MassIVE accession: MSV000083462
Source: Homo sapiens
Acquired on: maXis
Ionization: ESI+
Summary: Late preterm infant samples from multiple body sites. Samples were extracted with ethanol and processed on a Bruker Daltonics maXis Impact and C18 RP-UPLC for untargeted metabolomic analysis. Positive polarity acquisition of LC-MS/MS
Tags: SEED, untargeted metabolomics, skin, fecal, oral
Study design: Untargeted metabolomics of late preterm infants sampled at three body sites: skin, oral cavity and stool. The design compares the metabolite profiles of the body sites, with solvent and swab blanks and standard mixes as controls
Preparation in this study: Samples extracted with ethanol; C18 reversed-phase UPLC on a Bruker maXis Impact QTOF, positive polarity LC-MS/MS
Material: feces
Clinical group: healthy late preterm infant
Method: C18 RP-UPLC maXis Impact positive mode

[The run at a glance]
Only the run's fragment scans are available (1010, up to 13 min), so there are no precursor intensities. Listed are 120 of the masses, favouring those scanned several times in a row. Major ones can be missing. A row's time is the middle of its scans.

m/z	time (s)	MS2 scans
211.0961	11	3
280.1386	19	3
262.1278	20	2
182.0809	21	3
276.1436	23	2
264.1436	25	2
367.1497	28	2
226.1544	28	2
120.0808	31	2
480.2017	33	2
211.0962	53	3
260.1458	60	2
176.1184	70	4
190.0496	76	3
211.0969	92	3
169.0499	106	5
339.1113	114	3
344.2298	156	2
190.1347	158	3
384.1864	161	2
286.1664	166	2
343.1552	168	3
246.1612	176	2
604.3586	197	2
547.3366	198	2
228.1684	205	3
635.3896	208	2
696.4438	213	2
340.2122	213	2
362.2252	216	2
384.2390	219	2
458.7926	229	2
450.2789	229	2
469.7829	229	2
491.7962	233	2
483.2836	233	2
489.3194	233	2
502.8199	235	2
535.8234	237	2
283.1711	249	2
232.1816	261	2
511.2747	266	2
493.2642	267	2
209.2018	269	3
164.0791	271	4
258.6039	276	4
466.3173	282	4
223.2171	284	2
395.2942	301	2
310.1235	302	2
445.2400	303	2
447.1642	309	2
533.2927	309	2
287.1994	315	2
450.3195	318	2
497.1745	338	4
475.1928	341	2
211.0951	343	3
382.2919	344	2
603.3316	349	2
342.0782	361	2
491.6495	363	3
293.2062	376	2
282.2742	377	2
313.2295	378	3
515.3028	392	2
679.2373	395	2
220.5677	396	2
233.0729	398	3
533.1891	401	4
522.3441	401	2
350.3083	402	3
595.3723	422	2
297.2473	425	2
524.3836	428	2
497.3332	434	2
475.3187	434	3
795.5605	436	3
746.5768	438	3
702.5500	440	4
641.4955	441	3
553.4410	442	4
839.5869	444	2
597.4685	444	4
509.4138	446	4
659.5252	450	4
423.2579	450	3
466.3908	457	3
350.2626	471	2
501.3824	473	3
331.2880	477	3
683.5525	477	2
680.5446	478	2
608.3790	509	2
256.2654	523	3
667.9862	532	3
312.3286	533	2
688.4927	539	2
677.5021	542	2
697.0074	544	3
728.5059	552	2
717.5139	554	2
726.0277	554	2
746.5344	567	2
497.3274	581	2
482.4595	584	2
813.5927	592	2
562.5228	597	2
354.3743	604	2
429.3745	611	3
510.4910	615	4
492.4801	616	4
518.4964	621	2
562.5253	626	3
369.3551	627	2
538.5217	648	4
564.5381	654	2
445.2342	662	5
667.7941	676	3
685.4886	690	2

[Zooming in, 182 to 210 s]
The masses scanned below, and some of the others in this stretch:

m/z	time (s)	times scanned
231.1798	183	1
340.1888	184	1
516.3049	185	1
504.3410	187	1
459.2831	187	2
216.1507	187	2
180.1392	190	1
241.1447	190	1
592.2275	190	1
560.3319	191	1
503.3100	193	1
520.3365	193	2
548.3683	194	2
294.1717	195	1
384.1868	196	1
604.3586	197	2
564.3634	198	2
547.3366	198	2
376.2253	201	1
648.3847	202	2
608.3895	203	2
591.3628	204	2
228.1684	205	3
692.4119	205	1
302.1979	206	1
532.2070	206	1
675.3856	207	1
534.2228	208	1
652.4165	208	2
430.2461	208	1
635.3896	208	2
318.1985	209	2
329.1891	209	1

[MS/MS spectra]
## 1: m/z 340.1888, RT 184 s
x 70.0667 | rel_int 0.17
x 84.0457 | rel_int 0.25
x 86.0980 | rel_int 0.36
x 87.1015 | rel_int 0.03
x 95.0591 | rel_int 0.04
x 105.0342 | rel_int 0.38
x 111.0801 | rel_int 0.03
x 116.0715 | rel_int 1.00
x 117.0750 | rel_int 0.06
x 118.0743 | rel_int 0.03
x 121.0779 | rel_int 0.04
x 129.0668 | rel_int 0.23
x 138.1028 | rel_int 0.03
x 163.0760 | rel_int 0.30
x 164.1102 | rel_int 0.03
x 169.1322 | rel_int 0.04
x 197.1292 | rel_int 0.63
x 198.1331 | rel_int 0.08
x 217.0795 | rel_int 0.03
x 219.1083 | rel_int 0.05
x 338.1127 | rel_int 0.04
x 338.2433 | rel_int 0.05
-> Likely formula C16H25N3O5 ([M+H]+, ion C16H26N3O5+). Estimated probability 0.75.
Annotated peaks:
  m/z 197.1292 C10H17N2O2+
  m/z 169.1322 C9H17N2O+
  m/z 163.0760 C10H11O2+
  m/z 129.0668 C5H9N2O2+
  m/z 121.0779 C7H9N2+
  m/z 116.0715 C5H10NO2+
  m/z 105.0342 C7H5O+
  m/z 95.0591 C5H7N2+
  m/z 86.0980 C5H12N+
  m/z 84.0457 C4H6NO+
  m/z 70.0667 C4H8N+
Candidates for C16H25N3O5 [M+H]+, with the chance of each:
  CCC(C)C(NC(=O)C1CCC(=O)N1)C(=O)N1CCCC1C(=O)O: 0.33
  CC(C)CC(NC(=O)C1CCC(=O)N1)C(=O)N1CCCC1C(=O)O: 0.09
  something else: 0.58

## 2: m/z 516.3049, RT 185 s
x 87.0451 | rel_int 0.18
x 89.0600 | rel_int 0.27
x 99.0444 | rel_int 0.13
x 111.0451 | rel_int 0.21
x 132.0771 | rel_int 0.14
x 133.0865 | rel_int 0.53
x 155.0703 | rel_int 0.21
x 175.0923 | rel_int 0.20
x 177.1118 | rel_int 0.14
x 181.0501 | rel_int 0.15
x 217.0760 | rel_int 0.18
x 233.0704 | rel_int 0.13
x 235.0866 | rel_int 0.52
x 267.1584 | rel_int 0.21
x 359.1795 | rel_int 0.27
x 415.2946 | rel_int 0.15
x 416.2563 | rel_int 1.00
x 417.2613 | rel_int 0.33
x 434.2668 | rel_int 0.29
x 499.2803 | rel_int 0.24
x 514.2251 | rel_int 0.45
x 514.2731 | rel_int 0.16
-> Tentative composition C22H46NO12+. A better scan would help confirm this. Estimated probability 0.74.
Annotated peaks:
  m/z 499.2803 C22H43O12+ loss of NH3
  m/z 267.1584 C15H23O4+
  m/z 181.0501 C9H9O4+
  m/z 177.1118 C8H17O4+
  m/z 155.0703 C8H11O3+
  m/z 133.0865 C6H13O3+
  m/z 111.0451 C6H7O2+
  m/z 99.0444 C5H7O2+
  m/z 89.0600 C4H9O2+
  m/z 87.0451 C4H7O2+

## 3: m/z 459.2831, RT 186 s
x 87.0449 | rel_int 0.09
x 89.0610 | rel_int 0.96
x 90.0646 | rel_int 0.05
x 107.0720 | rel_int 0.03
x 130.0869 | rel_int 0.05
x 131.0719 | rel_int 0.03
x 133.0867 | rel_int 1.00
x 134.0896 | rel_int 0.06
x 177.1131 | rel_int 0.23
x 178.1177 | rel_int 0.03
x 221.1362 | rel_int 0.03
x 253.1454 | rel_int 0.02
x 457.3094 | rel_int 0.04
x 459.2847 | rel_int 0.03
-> [M+H]+ of C20H42O11, probably decaethylene glycol, OCCOCCOCCOCCOCCOCCOCCOCCOCCOCCO. Estimated probability 0.89.
Annotated peaks:
  m/z 459.2847 C20H43O11+ precursor
  m/z 177.1131 C8H17O4+
  m/z 133.0867 C6H13O3+
  m/z 89.0610 C4H9O2+
  m/z 87.0449 C4H7O2+
Candidates for C20H42O11 [M+H]+, with the chance of each:
  decaethylene glycol, OCCOCCOCCOCCOCCOCCOCCOCCOCCOCCO: 0.89
  something else: 0.11

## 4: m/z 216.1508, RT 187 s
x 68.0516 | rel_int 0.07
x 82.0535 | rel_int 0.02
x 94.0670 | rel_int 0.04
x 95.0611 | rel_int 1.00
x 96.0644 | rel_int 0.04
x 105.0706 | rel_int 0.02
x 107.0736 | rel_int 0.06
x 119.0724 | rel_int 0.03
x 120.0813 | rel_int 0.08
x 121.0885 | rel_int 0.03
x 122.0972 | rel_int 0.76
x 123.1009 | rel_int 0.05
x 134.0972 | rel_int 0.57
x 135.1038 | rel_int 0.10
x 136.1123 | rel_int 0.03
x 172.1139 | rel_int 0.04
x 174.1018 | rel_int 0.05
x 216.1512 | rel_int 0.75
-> Likely formula C13H17N3 ([M+H]+, ion C13H18N3+). Estimated probability 0.71.
Annotated peaks:
  m/z 216.1512 C13H18N3+ precursor
  m/z 174.1018 C10H12N3+ loss of C3H6
  m/z 134.0972 C9H12N+ loss of C4H6N2
  m/z 122.0972 C8H12N+ loss of C5H6N2
  m/z 120.0813 C8H10N+ loss of C5H8N2
  m/z 95.0611 C5H7N2+

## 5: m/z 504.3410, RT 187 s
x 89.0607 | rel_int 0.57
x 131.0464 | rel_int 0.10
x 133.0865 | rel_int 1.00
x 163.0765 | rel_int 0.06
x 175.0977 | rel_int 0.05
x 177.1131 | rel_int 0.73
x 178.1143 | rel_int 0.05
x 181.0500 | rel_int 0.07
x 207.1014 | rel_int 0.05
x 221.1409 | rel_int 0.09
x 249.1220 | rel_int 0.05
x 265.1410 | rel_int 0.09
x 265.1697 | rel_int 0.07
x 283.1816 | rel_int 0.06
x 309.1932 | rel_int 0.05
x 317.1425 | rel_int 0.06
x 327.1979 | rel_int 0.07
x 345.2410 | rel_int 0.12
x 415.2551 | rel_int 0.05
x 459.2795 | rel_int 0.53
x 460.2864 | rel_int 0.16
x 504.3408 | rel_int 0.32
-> Tentative composition C22H50NO11+. Estimated probability 0.65.
Annotated peaks:
  m/z 504.3408 C22H50NO11+ precursor
  m/z 459.2795 C20H43O11+ loss of C2H7N
  m/z 415.2551 C18H39O10+ loss of C4H11NO
  m/z 317.1425 C11H25O10+
  m/z 265.1410 C15H21O4+
  m/z 221.1409 C10H21O5+
  m/z 207.1014 C12H15O3+
  m/z 181.0500 C9H9O4+
  m/z 177.1131 C8H17O4+
  m/z 175.0977 C8H15O4+
  m/z 163.0765 C10H11O2+
  m/z 133.0865 C6H13O3+
  m/z 89.0607 C4H9O2+

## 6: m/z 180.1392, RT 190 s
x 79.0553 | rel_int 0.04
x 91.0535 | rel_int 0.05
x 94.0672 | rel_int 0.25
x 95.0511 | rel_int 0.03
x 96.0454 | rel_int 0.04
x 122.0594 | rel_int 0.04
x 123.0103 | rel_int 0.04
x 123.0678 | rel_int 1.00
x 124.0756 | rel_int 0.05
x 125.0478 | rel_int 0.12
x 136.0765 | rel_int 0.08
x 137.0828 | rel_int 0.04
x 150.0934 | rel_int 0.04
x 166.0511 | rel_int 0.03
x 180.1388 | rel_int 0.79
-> Ion formula C11H18NO+; adduct and structure open. Estimated probability 0.99.
Annotated peaks:
  m/z 180.1388 C11H18NO+ precursor
  m/z 150.0934 C9H12NO+ loss of C2H6
  m/z 136.0765 C8H10NO+ loss of C3H8
  m/z 124.0756 C7H10NO+ loss of C4H8
  m/z 122.0594 C7H8NO+ loss of C4H10
  m/z 94.0672 C6H8N+ loss of C5H10O
  m/z 91.0535 C7H7+ loss of C4H11NO
  m/z 79.0553 C6H7+

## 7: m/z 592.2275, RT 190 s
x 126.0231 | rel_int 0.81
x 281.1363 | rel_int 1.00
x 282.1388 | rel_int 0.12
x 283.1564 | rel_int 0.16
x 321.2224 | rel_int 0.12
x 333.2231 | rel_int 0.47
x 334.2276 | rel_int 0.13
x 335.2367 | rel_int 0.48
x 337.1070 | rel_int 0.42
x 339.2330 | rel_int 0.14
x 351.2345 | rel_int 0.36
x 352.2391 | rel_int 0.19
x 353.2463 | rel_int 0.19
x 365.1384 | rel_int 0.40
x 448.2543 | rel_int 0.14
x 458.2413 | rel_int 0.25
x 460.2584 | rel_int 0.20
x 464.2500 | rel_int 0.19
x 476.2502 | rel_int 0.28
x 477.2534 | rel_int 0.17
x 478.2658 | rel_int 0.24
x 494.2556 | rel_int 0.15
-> Tentative composition C26H42NO10S2+. Estimated probability 0.88. Class: Steroids and steroid derivatives.
Annotated peaks:
  m/z 494.2556 C26H40NO6S+ loss of H2O4S
  m/z 478.2658 C22H40NO10+
  m/z 353.2463 C24H33O2+
  m/z 335.2367 C24H31O+
  m/z 126.0231 C2H8NO3S+

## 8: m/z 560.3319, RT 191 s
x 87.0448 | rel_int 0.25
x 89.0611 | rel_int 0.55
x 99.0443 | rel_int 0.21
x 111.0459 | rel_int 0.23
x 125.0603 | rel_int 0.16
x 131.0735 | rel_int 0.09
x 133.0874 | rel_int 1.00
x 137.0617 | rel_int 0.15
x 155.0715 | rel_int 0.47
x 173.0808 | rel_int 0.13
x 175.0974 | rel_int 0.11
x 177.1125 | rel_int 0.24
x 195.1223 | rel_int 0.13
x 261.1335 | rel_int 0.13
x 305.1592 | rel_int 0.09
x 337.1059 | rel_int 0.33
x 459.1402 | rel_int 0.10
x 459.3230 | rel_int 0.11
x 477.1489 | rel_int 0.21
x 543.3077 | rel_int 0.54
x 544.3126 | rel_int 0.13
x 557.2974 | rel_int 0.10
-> Likely formula C24H46O13 ([M+NH4]+, ion C24H50NO13+). Estimated probability 0.96.
Annotated peaks:
  m/z 543.3077 C24H47O13+ loss of NH3
  m/z 305.1592 C14H25O7+
  m/z 261.1335 C12H21O6+
  m/z 195.1223 C8H19O5+
  m/z 177.1125 C8H17O4+
  m/z 175.0974 C8H15O4+
  m/z 173.0808 C8H13O4+
  m/z 155.0715 C8H11O3+
  m/z 137.0617 C8H9O2+
  m/z 133.0874 C6H13O3+
  m/z 125.0603 C7H9O2+
  m/z 111.0459 C6H7O2+
  m/z 99.0443 C5H7O2+
  m/z 89.0611 C4H9O2+
  m/z 87.0448 C4H7O2+

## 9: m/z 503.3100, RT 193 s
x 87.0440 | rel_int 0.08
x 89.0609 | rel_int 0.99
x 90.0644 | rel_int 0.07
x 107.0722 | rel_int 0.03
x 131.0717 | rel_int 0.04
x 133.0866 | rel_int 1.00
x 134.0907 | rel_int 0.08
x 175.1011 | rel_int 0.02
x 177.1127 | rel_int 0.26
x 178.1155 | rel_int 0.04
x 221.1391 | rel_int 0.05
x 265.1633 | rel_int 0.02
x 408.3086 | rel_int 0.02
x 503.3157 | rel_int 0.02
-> Best structure, with high confidence: undecaethylene glycol, OCCOCCOCCOCCOCCOCCOCCOCCOCCOCCOCCO (C22H46O12, [M+H]+). Estimated probability 0.96.
Annotated peaks:
  m/z 221.1391 C10H21O5+
  m/z 177.1127 C8H17O4+
  m/z 133.0866 C6H13O3+
  m/z 89.0609 C4H9O2+
  m/z 87.0440 C4H7O2+
Candidates for C22H46O12 [M+H]+, with the chance of each:
  undecaethylene glycol, OCCOCCOCCOCCOCCOCCOCCOCCOCCOCCOCCO: 0.96
  something else: 0.04

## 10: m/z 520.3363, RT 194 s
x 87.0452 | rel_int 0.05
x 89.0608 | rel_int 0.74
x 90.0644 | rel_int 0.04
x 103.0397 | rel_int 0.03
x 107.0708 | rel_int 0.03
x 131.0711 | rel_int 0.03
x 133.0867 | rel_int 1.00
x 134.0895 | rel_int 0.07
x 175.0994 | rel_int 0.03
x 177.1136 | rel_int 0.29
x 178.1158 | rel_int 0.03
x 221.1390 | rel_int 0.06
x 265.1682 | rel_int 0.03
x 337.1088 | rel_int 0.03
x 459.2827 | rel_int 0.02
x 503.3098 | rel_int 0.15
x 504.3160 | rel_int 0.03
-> Elutes with scan 9, and together they fit one molecule, C22H46O12, as [M+H]+ there and [M+NH4]+ here. [M+NH4]+ of C22H46O12, probably undecaethylene glycol, OCCOCCOCCOCCOCCOCCOCCOCCOCCOCCOCCO. Estimated probability 0.85. Class: Organooxygen compounds.
Annotated peaks:
  m/z 503.3098 C22H47O12+ loss of NH3
  m/z 221.1390 C10H21O5+
  m/z 177.1136 C8H17O4+
  m/z 133.0867 C6H13O3+
  m/z 89.0608 C4H9O2+
  m/z 87.0452 C4H7O2+
Candidates for C22H46O12 [M+NH4]+, with the chance of each:
  undecaethylene glycol, OCCOCCOCCOCCOCCOCCOCCOCCOCCOCCOCCO: 0.85
  something else: 0.15

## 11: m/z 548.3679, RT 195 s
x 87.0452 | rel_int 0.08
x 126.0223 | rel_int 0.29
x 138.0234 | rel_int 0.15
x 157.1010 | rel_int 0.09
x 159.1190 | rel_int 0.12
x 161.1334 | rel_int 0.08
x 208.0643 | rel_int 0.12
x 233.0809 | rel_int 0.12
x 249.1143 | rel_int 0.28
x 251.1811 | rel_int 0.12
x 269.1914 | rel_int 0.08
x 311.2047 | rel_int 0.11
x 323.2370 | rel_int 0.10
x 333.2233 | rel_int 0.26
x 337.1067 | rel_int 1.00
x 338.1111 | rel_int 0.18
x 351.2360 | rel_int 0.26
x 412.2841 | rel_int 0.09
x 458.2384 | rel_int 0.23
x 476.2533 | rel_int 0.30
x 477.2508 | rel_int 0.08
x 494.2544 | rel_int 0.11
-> Tentative composition C24H54NO12+. A better scan would help confirm this. Much of the strong signal is not assigned to this ion.

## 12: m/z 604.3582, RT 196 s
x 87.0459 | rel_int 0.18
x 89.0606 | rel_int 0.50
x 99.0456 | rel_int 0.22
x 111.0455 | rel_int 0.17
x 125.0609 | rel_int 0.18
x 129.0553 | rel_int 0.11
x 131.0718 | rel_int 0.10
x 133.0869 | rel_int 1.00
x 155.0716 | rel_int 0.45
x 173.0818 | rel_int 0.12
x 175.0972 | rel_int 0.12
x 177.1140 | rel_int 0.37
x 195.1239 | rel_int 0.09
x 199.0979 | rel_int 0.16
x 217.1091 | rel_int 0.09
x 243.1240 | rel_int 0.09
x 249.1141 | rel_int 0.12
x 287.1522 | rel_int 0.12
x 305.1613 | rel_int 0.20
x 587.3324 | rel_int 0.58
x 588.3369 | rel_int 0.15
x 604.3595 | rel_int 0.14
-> Likely formula C26H50O14 ([M+NH4]+, ion C26H54NO14+). A better scan would help confirm this. Estimated probability 0.87.
Annotated peaks:
  m/z 604.3595 C26H54NO14+ precursor
  m/z 587.3324 C26H51O14+ loss of NH3
  m/z 305.1613 C14H25O7+
  m/z 249.1141 C14H17O4+
  m/z 243.1240 C12H19O5+
  m/z 217.1091 C10H17O5+
  m/z 199.0979 C10H15O4+
  m/z 195.1239 C8H19O5+
  m/z 177.1140 C8H17O4+
  m/z 175.0972 C8H15O4+
  m/z 173.0818 C8H13O4+
  m/z 155.0716 C8H11O3+
  m/z 133.0869 C6H13O3+
  m/z 131.0718 C6H11O3+
  m/z 129.0553 C6H9O3+
  m/z 125.0609 C7H9O2+
  m/z 111.0455 C6H7O2+
  m/z 99.0456 C5H7O2+
  m/z 89.0606 C4H9O2+
  m/z 87.0459 C4H7O2+

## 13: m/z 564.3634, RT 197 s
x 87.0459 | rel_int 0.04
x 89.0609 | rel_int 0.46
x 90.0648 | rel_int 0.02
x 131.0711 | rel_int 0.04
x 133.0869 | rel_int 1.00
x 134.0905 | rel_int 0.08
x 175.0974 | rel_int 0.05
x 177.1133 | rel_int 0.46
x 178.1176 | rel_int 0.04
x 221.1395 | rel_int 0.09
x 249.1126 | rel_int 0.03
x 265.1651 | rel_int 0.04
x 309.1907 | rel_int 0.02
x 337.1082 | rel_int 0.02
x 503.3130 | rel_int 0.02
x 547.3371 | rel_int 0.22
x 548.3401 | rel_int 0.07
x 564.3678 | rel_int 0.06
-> [M+NH4]+ of C24H50O13; a weak lead is dodecaethylene glycol, OCCOCCOCCOCCOCCOCCOCCOCCOCCOCCOCCOCCO or something close to it. A better scan would help confirm this. Estimated probability 0.54.
Annotated peaks:
  m/z 547.3371 C24H51O13+ loss of NH3
  m/z 265.1651 C12H25O6+
  m/z 221.1395 C10H21O5+
  m/z 177.1133 C8H17O4+
  m/z 175.0974 C8H15O4+
  m/z 133.0869 C6H13O3+
  m/z 89.0609 C4H9O2+
  m/z 87.0459 C4H7O2+
Candidates for C24H50O13 [M+NH4]+, with the chance of each:
  dodecaethylene glycol, OCCOCCOCCOCCOCCOCCOCCOCCOCCOCCOCCOCCO: 0.33
  something else: 0.67

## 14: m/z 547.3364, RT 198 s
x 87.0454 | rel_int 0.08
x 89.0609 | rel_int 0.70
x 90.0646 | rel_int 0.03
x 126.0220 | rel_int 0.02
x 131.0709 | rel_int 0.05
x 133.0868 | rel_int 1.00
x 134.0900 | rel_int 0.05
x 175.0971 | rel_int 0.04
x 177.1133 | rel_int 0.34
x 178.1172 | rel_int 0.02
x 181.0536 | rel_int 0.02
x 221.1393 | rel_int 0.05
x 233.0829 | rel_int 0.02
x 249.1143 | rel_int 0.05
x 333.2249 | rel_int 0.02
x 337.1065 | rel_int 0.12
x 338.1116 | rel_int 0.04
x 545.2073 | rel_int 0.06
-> Appears at about the same time as scan 13, and the two masses fit one molecule, C24H50O13, as [M+NH4]+ there and [M+H]+ here. [M+H]+ of C24H50O13, probably dodecaethylene glycol, OCCOCCOCCOCCOCCOCCOCCOCCOCCOCCOCCOCCO. Estimated probability 0.77. Class: Organooxygen compounds.
Annotated peaks:
  m/z 249.1143 C14H17O4+
  m/z 221.1393 C10H21O5+
  m/z 177.1133 C8H17O4+
  m/z 175.0971 C8H15O4+
  m/z 133.0868 C6H13O3+
  m/z 131.0709 C6H11O3+
  m/z 89.0609 C4H9O2+
  m/z 87.0454 C4H7O2+
Candidates for C24H50O13 [M+H]+, with the chance of each:
  dodecaethylene glycol, OCCOCCOCCOCCOCCOCCOCCOCCOCCOCCOCCOCCO: 0.77
  something else: 0.23

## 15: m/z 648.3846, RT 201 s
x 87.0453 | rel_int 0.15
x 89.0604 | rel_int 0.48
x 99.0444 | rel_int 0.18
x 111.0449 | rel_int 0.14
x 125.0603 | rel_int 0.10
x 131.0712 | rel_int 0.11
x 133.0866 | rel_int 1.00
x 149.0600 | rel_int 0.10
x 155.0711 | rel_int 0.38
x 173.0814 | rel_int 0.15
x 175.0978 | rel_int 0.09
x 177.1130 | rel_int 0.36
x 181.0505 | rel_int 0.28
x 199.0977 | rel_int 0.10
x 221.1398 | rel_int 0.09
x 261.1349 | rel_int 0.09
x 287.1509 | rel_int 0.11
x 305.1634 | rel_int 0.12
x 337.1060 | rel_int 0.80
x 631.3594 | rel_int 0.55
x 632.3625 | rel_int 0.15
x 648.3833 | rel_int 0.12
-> Likely formula C28H54O15 ([M+NH4]+, ion C28H58NO15+). Estimated probability 0.73.
Annotated peaks:
  m/z 648.3833 C28H58NO15+ precursor
  m/z 631.3594 C28H55O15+ loss of NH3
  m/z 287.1509 C14H23O6+
  m/z 261.1349 C12H21O6+
  m/z 221.1398 C10H21O5+
  m/z 199.0977 C10H15O4+
  m/z 181.0505 C9H9O4+
  m/z 177.1130 C8H17O4+
  m/z 175.0978 C8H15O4+
  m/z 173.0814 C8H13O4+
  m/z 155.0711 C8H11O3+
  m/z 149.0600 C9H9O2+
  m/z 133.0866 C6H13O3+
  m/z 131.0712 C6H11O3+
  m/z 125.0603 C7H9O2+
  m/z 111.0449 C6H7O2+
  m/z 99.0444 C5H7O2+
  m/z 89.0604 C4H9O2+
  m/z 87.0453 C4H7O2+
Candidates for C28H54O15 [M+NH4]+, with the chance of each:
  O=C(O)CCCCC(=O)OCCOCCOCCOCCOCCOCCOCCOCCOCCOCCOCCO: 0.04
  OCCOCCOCCOCCOCCOCCOC1COC2C(OCCOCCOCCOCCOCCO)COC12 (in silico): 0.03
  O=C(CCCCC(=O)OCCOCCOCCOCCOCCOCCO)OCCOCCOCCOCCOCCO (in silico): 0.03
  something else: 0.90

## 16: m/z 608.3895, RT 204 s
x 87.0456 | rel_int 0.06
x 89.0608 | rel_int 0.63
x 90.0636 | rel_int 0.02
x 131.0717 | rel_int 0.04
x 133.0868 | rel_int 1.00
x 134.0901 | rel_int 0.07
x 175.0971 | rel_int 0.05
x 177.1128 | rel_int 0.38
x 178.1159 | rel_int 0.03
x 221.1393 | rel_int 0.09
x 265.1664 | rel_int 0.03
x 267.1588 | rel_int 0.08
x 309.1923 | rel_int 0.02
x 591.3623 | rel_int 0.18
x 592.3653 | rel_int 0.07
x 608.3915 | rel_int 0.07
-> [M+NH4]+ of C26H54O14, probably HO-PEG13-OH, OCCOCCOCCOCCOCCOCCOCCOCCOCCOCCOCCOCCOCCO. Estimated probability 0.86.
Annotated peaks:
  m/z 608.3915 C26H58NO14+ precursor
  m/z 591.3623 C26H55O14+ loss of NH3
  m/z 267.1588 C15H23O4+
  m/z 221.1393 C10H21O5+
  m/z 177.1128 C8H17O4+
  m/z 175.0971 C8H15O4+
  m/z 133.0868 C6H13O3+
  m/z 131.0717 C6H11O3+
  m/z 89.0608 C4H9O2+
  m/z 87.0456 C4H7O2+
Candidates for C26H54O14 [M+NH4]+, with the chance of each:
  HO-PEG13-OH, OCCOCCOCCOCCOCCOCCOCCOCCOCCOCCOCCOCCOCCO: 0.86
  something else: 0.14

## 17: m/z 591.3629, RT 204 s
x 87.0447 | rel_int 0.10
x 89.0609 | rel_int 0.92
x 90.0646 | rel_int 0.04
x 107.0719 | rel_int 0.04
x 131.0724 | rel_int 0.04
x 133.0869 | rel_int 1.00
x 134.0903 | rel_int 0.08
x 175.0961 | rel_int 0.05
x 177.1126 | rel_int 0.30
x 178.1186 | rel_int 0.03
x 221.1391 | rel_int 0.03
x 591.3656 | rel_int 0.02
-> Elutes with scan 16, and together they fit one molecule, C26H54O14, as [M+NH4]+ there and [M+H]+ here. Best structure, with high confidence: HO-PEG13-OH, OCCOCCOCCOCCOCCOCCOCCOCCOCCOCCOCCOCCOCCO (C26H54O14, [M+H]+). Estimated probability 0.96.
Annotated peaks:
  m/z 591.3656 C26H55O14+ precursor
  m/z 177.1126 C8H17O4+
  m/z 175.0961 C8H15O4+
  m/z 133.0869 C6H13O3+
  m/z 131.0724 C6H11O3+
  m/z 89.0609 C4H9O2+
  m/z 87.0447 C4H7O2+
Candidates for C26H54O14 [M+H]+, with the chance of each:
  HO-PEG13-OH, OCCOCCOCCOCCOCCOCCOCCOCCOCCOCCOCCOCCOCCO: 0.96
  something else: 0.04

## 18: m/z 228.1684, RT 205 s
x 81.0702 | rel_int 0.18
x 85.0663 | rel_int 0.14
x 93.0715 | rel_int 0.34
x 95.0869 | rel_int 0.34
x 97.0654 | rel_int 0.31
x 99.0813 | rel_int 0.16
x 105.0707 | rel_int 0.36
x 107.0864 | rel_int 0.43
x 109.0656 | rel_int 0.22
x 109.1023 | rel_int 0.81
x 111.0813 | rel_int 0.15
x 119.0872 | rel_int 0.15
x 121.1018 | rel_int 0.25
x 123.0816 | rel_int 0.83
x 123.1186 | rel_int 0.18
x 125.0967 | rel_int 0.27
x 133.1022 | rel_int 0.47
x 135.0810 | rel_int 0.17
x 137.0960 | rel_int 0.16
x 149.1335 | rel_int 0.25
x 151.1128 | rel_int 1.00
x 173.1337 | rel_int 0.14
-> Likely formula C13H22O3 ([M+H]+, ion C13H23O3+). What was isolated is the M+1 isotope of that ion. Estimated probability 0.74.

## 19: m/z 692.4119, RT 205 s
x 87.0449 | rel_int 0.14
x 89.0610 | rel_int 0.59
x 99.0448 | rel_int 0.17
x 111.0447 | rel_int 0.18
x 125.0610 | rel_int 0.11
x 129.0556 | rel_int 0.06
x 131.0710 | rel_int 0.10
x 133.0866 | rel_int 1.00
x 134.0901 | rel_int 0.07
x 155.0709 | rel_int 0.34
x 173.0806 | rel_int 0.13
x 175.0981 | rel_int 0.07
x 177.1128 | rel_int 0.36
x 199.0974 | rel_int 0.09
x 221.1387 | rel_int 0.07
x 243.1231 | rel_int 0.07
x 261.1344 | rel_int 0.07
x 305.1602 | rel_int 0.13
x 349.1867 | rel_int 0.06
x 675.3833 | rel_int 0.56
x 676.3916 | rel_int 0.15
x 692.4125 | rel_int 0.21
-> Likely formula C30H58O16 ([M+NH4]+, ion C30H62NO16+). Estimated probability 0.92.
Annotated peaks:
  m/z 692.4125 C30H62NO16+ precursor
  m/z 675.3833 C30H59O16+ loss of NH3
  m/z 349.1867 C16H29O8+
  m/z 305.1602 C14H25O7+
  m/z 261.1344 C12H21O6+
  m/z 243.1231 C12H19O5+
  m/z 221.1387 C10H21O5+
  m/z 199.0974 C10H15O4+
  m/z 177.1128 C8H17O4+
  m/z 175.0981 C8H15O4+
  m/z 173.0806 C8H13O4+
  m/z 155.0709 C8H11O3+
  m/z 133.0866 C6H13O3+
  m/z 131.0710 C6H11O3+
  m/z 129.0556 C6H9O3+
  m/z 125.0610 C7H9O2+
  m/z 111.0447 C6H7O2+
  m/z 99.0448 C5H7O2+
  m/z 89.0610 C4H9O2+
  m/z 87.0449 C4H7O2+
Candidates for C30H58O16 [M+NH4]+, with the chance of each:
  OCCOCCOCCOCCOCCOCCOC1COC2C(OCCOCCOCCOCCOCCOCCO)COC12 (in silico): 0.08
  O=C(O)CCCCC(=O)OCCOCCOCCOCCOCCOCCOCCOCCOCCOCCOCCOCCO: 0.04
  O=C(CCCCC(=O)OCCOCCOCCOCCOCCOCCO)OCCOCCOCCOCCOCCOCCO (in silico): 0.03
  something else: 0.85

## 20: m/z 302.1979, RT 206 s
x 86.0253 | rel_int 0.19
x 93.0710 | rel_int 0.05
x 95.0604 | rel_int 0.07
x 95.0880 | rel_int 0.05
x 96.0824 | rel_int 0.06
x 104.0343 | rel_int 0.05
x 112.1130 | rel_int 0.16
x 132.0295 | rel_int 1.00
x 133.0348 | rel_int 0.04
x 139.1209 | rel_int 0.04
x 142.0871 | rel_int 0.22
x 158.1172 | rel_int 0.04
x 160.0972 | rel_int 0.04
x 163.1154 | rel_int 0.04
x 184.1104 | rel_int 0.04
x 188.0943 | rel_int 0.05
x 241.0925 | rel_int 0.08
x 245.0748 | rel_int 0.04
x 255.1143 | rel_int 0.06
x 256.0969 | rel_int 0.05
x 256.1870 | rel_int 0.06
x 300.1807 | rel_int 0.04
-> Tentative composition C15H28NO5+. Estimated probability 0.60.
Annotated peaks:
  m/z 188.0943 C8H14NO4+
  m/z 142.0871 C7H12NO2+
  m/z 132.0295 C4H6NO4+
  m/z 112.1130 C7H14N+
  m/z 104.0343 C3H6NO3+
  m/z 96.0824 C6H10N+
  m/z 93.0710 C7H9+
  m/z 86.0253 C3H4NO2+

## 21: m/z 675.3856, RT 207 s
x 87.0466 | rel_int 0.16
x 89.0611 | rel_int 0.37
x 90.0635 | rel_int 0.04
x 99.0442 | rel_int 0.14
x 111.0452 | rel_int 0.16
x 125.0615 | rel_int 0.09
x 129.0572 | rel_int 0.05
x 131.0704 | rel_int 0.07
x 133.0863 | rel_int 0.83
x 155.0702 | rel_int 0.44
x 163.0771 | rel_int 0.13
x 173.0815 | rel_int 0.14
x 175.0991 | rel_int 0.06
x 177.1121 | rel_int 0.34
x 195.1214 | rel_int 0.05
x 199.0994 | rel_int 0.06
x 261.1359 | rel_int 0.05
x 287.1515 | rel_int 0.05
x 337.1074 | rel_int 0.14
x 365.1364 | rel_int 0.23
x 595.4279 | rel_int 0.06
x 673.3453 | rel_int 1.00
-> Elutes with scan 19, and the two masses fit one molecule, C30H58O16, as [M+NH4]+ there and [M+H]+ here. The ion is then C30H59O16+.
Annotated peaks:
  m/z 337.1074 C20H17O5+
  m/z 287.1515 C14H23O6+
  m/z 261.1359 C12H21O6+
  m/z 199.0994 C10H15O4+
  m/z 195.1214 C8H19O5+
  m/z 177.1121 C8H17O4+
  m/z 173.0815 C8H13O4+
  m/z 163.0771 C10H11O2+
  m/z 155.0702 C8H11O3+
  m/z 133.0863 C6H13O3+
  m/z 131.0704 C6H11O3+
  m/z 125.0615 C7H9O2+
  m/z 111.0452 C6H7O2+
  m/z 99.0442 C5H7O2+
  m/z 89.0611 C4H9O2+

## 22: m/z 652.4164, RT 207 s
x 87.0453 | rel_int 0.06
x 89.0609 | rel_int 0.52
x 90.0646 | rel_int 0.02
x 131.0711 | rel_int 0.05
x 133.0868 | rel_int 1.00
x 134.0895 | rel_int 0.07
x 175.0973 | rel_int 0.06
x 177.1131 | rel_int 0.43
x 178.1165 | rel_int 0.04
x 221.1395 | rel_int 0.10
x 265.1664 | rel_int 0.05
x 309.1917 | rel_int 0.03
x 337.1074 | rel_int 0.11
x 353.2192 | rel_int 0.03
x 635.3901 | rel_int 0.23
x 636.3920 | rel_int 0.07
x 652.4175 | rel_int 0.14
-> [M+NH4]+ of C28H58O15, probably HO-PEG14-OH, OCCOCCOCCOCCOCCOCCOCCOCCOCCOCCOCCOCCOCCOCCO. Estimated probability 0.86.
Annotated peaks:
  m/z 652.4175 C28H62NO15+ precursor
  m/z 635.3901 C28H59O15+ loss of NH3
  m/z 265.1664 C12H25O6+
  m/z 221.1395 C10H21O5+
  m/z 177.1131 C8H17O4+
  m/z 175.0973 C8H15O4+
  m/z 133.0868 C6H13O3+
  m/z 131.0711 C6H11O3+
  m/z 89.0609 C4H9O2+
  m/z 87.0453 C4H7O2+
Candidates for C28H58O15 [M+NH4]+, with the chance of each:
  HO-PEG14-OH, OCCOCCOCCOCCOCCOCCOCCOCCOCCOCCOCCOCCOCCOCCO: 0.86
  something else: 0.14

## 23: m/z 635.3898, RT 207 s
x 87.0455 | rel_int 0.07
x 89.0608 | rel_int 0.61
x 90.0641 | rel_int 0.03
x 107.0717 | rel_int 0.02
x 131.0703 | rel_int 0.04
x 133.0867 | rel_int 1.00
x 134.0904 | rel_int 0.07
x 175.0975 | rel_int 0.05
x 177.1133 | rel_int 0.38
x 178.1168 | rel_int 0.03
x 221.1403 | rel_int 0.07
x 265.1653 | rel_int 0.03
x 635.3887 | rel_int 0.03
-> Appears at about the same time as scan 22, and together they fit one molecule, C28H58O15, as [M+NH4]+ there and [M+H]+ here. [M+H]+ of C28H58O15, probably HO-PEG14-OH, OCCOCCOCCOCCOCCOCCOCCOCCOCCOCCOCCOCCOCCOCCO. Estimated probability 0.81. Class: Organooxygen compounds.
Annotated peaks:
  m/z 635.3887 C28H59O15+ precursor
  m/z 221.1403 C10H21O5+
  m/z 177.1133 C8H17O4+
  m/z 175.0975 C8H15O4+
  m/z 133.0867 C6H13O3+
  m/z 131.0703 C6H11O3+
  m/z 89.0608 C4H9O2+
  m/z 87.0455 C4H7O2+
Candidates for C28H58O15 [M+H]+, with the chance of each:
  HO-PEG14-OH, OCCOCCOCCOCCOCCOCCOCCOCCOCCOCCOCCOCCOCCOCCO: 0.81
  something else: 0.19

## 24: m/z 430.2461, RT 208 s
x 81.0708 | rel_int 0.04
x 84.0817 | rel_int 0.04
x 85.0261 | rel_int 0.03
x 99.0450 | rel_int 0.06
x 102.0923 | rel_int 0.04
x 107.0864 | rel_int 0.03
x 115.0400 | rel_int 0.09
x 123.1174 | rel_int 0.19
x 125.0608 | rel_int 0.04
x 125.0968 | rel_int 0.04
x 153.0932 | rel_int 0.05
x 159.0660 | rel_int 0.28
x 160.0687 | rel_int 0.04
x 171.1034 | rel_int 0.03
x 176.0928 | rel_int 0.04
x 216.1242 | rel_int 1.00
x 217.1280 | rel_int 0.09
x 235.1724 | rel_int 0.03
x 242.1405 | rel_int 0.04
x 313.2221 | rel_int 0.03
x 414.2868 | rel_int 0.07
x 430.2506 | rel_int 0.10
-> [M+H]+ of C21H35NO8, probably COC(=O)CCC(=O)OCCN1C(C)(C)CC(OC(=O)CCC(=O)OC)CC1(C)C. Estimated probability 0.76.
Annotated peaks:
  m/z 242.1405 C12H20NO4+
  m/z 216.1242 C10H18NO4+
  m/z 176.0928 C7H14NO4+
  m/z 159.0660 C7H11O4+
  m/z 153.0932 C9H13O2+
  m/z 125.0968 C8H13O+
  m/z 123.1174 C9H15+
  m/z 115.0400 C5H7O3+
  m/z 102.0923 C5H12NO+
  m/z 99.0450 C5H7O2+
Candidates for C21H35NO8 [M+H]+, with the chance of each:
  COC(=O)CCC(=O)OCCN1C(C)(C)CC(OC(=O)CCC(=O)OC)CC1(C)C: 0.76
  something else: 0.24

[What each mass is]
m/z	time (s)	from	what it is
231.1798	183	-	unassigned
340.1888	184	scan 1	probably C16H25N3O5 [M+H]+
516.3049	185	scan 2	tentatively C22H46NO12+, in a PEG-type series, so probably a contaminant
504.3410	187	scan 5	tentatively C22H50NO11+
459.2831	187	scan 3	likely decaethylene glycol, C20H42O11 [M+H]+, usually a lab contaminant
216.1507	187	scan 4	probably C13H17N3 [M+H]+
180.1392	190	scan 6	C11H18NO+
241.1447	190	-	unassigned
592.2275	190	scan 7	tentatively C26H42NO10S2+
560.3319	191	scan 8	probably C24H46O13 [M+NH4]+, in a PEG-type series, so probably a contaminant
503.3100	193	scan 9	undecaethylene glycol, C22H46O12 [M+H]+, usually a lab contaminant
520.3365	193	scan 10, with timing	probably [M+NH4]+ of the molecule that gives 503.3100 (undecaethylene glycol), usually a lab contaminant
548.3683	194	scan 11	tentatively C24H54NO12+ (the spectrum may be mixed)
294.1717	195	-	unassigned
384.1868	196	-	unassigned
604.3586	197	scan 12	probably C26H50O14 [M+NH4]+, in a PEG-type series, so probably a contaminant
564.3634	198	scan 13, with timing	probably [M+NH4]+ of the molecule that gives 547.3366 (likely dodecaethylene glycol), usually a lab contaminant
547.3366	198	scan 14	likely dodecaethylene glycol, C24H50O13 [M+H]+, usually a lab contaminant
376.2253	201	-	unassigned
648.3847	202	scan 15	probably C28H54O15 [M+NH4]+, in a PEG-type series, so probably a contaminant
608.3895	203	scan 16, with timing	probably [M+NH4]+ of the molecule that gives 591.3628 (HO-PEG13-OH), usually a lab contaminant
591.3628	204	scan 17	HO-PEG13-OH, C26H54O14 [M+H]+, usually a lab contaminant
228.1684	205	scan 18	perhaps an isotope peak of C13H23O3+
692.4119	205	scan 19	probably C30H58O16 [M+NH4]+, in a PEG-type series, so probably a contaminant
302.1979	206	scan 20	tentatively C15H28NO5+
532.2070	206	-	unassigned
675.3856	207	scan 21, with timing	probably [M+H]+ of the molecule that gives 692.4119 (C30H58O16), in a PEG-type series, so probably a contaminant
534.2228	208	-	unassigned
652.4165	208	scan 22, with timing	probably [M+NH4]+ of the molecule that gives 635.3896 (likely HO-PEG14-OH), usually a lab contaminant
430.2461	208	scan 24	likely COC(=O)CCC(=O)OCCN1C(C)(C)CC(OC(=O)CCC(=O)OC)CC1(C)C, C21H35NO8 [M+H]+, usually a lab contaminant
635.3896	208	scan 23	likely HO-PEG14-OH, C28H58O15 [M+H]+, usually a lab contaminant
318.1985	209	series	likely an ethoxylated polymer, in a series 44.026 Da apart in neutral mass
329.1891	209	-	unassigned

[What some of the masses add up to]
- At 193 s, 2 masses probably come from one molecule, undecaethylene glycol (C22H46O12), usually a lab contaminant: 503.3100 [M+H]+ and 520.3365 [M+NH4]+.
- At 198 s, 2 masses probably come from one molecule, likely dodecaethylene glycol (C24H50O13), usually a lab contaminant: 547.3366 [M+H]+ and 564.3634 [M+NH4]+.
- At 204 s, 2 masses probably come from one molecule, HO-PEG13-OH (C26H54O14), usually a lab contaminant: 591.3628 [M+H]+ and 608.3895 [M+NH4]+.
- At 205 s, 2 masses probably come from one molecule, C30H58O16, in a PEG-type series, so probably a contaminant: 692.4119 [M+NH4]+ and 675.3856 [M+H]+.
- At 208 s, 2 masses probably come from one molecule, likely HO-PEG14-OH (C28H58O15), usually a lab contaminant: 635.3896 [M+H]+ and 652.4165 [M+NH4]+.